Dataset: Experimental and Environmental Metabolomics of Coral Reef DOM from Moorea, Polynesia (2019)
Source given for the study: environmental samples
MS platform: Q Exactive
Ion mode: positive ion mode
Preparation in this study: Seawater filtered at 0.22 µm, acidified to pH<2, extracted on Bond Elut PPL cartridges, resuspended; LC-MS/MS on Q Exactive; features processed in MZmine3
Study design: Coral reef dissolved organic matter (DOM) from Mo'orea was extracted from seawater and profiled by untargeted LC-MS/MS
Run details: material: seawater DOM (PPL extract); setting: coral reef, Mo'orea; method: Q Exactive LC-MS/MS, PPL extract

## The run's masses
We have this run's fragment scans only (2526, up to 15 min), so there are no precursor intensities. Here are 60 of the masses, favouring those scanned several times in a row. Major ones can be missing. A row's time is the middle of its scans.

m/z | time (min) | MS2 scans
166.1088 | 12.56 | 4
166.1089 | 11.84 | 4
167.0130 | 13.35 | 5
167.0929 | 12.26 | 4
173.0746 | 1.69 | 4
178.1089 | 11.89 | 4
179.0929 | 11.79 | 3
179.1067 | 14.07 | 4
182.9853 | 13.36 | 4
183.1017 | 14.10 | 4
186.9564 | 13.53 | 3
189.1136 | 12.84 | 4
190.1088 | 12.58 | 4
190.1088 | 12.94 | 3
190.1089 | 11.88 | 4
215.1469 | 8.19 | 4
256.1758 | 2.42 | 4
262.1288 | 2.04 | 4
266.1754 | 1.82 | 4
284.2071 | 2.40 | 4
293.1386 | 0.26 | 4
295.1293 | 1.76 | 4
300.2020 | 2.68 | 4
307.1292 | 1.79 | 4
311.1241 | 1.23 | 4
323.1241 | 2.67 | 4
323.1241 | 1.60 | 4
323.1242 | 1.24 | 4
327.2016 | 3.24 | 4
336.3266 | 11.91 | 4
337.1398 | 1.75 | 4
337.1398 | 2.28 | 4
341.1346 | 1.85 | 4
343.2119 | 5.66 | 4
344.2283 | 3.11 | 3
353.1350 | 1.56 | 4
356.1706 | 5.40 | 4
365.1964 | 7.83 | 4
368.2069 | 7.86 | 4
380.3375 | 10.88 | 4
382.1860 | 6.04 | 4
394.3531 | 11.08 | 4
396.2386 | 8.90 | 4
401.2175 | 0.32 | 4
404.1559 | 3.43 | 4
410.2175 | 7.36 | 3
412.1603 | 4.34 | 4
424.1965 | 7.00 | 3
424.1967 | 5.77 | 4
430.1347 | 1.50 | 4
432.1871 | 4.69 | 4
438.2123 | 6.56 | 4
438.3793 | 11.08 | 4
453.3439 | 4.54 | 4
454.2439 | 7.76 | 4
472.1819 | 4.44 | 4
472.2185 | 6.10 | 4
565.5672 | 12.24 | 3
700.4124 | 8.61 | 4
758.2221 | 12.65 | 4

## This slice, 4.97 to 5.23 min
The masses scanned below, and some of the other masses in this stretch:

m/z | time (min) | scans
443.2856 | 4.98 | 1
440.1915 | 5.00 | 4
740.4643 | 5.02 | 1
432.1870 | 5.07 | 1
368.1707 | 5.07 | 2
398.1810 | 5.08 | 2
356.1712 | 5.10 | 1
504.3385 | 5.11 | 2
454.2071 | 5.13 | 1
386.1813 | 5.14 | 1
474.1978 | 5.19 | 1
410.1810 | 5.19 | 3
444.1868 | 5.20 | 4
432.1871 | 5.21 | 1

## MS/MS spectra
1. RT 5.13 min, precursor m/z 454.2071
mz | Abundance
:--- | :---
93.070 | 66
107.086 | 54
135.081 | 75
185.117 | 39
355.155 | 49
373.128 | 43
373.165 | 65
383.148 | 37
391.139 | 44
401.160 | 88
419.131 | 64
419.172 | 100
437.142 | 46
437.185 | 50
Ion formula C22H32NO9+; adduct and structure open. Estimated probability 0.95.
Peak assignments: m/z 93.070 C7H9+; m/z 107.086 C8H11+; m/z 135.081 C9H11O+; m/z 185.117 C10H17O3+; m/z 355.155 C21H23O5+; m/z 373.128 C20H21O7+; m/z 373.165 C21H25O6+; m/z 383.148 C22H23O6+; m/z 391.139 C20H23O8+; m/z 401.160 C22H25O7+ (loss of 2 H2O + NH3); m/z 419.172 C22H27O8+ (loss of H2O + NH3)

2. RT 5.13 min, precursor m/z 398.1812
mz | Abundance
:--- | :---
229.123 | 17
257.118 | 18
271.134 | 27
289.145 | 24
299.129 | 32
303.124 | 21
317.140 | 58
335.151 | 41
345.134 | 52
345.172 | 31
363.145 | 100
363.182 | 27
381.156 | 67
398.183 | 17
C19H28NO8+; most likely C19H24O8 as [M+NH4]+. No structure assigned. Estimated probability 0.98.
Peak assignments: m/z 229.123 C15H17O2+; m/z 257.118 C16H17O3+; m/z 271.134 C17H19O3+; m/z 289.145 C17H21O4+; m/z 299.129 C18H19O4+; m/z 317.140 C18H21O5+; m/z 345.134 C19H21O6+ (loss of 2 H2O + NH3); m/z 363.145 C19H23O7+ (loss of H2O + NH3); m/z 398.183 precursor

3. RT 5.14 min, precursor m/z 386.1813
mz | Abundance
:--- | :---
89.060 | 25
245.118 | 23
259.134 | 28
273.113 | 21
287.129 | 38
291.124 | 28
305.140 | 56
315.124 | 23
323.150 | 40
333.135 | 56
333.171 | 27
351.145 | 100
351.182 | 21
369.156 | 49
C18H28NO8+; most likely C18H24O8 as [M+NH4]+. No structure assigned. Estimated probability 0.98.
Peak assignments: m/z 89.060 C4H9O2+; m/z 245.118 C15H17O3+; m/z 259.134 C16H19O3+; m/z 273.113 C16H17O4+; m/z 287.129 C17H19O4+; m/z 291.124 C16H19O5+; m/z 305.140 C17H21O5+; m/z 315.124 C18H19O5+; m/z 323.150 C17H23O6+ (loss of CH5NO2); m/z 333.135 C18H21O6+ (loss of 2 H2O + NH3); m/z 351.145 C18H23O7+ (loss of H2O + NH3); m/z 369.156 C18H25O8+ (loss of NH3)

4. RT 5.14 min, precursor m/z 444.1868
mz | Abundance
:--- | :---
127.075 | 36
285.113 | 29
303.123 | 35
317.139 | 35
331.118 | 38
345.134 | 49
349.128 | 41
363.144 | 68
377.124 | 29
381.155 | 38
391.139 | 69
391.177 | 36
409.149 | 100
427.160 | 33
C20H30NO10+; most likely C20H26O10 as [M+NH4]+. No structure assigned. Estimated probability 0.98.
Peak assignments: m/z 127.075 C7H11O2+; m/z 285.113 C17H17O4+; m/z 303.123 C17H19O5+; m/z 317.139 C18H21O5+; m/z 331.118 C18H19O6+; m/z 345.134 C19H21O6+; m/z 349.128 C18H21O7+; m/z 363.144 C19H23O7+; m/z 377.124 C19H21O8+; m/z 381.155 C19H25O8+ (loss of CH5NO2); m/z 391.139 C20H23O8+ (loss of 2 H2O + NH3); m/z 409.149 C20H25O9+ (loss of H2O + NH3); m/z 427.160 C20H27O10+ (loss of NH3)

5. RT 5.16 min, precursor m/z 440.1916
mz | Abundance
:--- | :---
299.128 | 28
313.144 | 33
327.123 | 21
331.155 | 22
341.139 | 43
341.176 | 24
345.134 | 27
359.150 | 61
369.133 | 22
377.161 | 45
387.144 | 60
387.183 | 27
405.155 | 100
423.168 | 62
C21H30NO9+; most likely C21H26O9 as [M+NH4]+. No structure assigned. Estimated probability 0.95.
Peak assignments: m/z 299.128 C18H19O4+; m/z 313.144 C19H21O4+; m/z 327.123 C19H19O5+; m/z 331.155 C19H23O5+; m/z 341.139 C20H21O5+; m/z 345.134 C19H21O6+; m/z 359.150 C20H23O6+; m/z 369.133 C21H21O6+; m/z 377.161 C20H25O7+ (loss of CH5NO2); m/z 387.144 C21H23O7+ (loss of 2 H2O + NH3); m/z 405.155 C21H25O8+ (loss of H2O + NH3)

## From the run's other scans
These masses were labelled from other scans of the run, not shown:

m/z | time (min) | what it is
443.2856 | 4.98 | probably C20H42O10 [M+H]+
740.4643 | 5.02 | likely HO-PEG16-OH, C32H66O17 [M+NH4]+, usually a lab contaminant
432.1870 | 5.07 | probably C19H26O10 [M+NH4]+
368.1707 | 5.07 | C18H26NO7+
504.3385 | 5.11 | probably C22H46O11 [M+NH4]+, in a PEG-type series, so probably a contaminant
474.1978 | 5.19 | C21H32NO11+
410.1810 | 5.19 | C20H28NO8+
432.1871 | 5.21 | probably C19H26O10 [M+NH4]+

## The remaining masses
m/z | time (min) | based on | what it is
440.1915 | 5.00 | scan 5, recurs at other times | probably C21H26O9 [M+NH4]+ (perhaps background, or a peak's tail)
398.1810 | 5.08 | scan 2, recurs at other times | probably C19H24O8 [M+NH4]+ (perhaps background, or a peak's tail)
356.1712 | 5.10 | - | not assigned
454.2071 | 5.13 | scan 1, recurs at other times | C22H32NO9+ (perhaps background, or a peak's tail)
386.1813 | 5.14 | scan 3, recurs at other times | probably C18H24O8 [M+NH4]+ (perhaps background, or a peak's tail)
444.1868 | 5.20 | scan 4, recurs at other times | probably C20H26O10 [M+NH4]+ (perhaps background, or a peak's tail)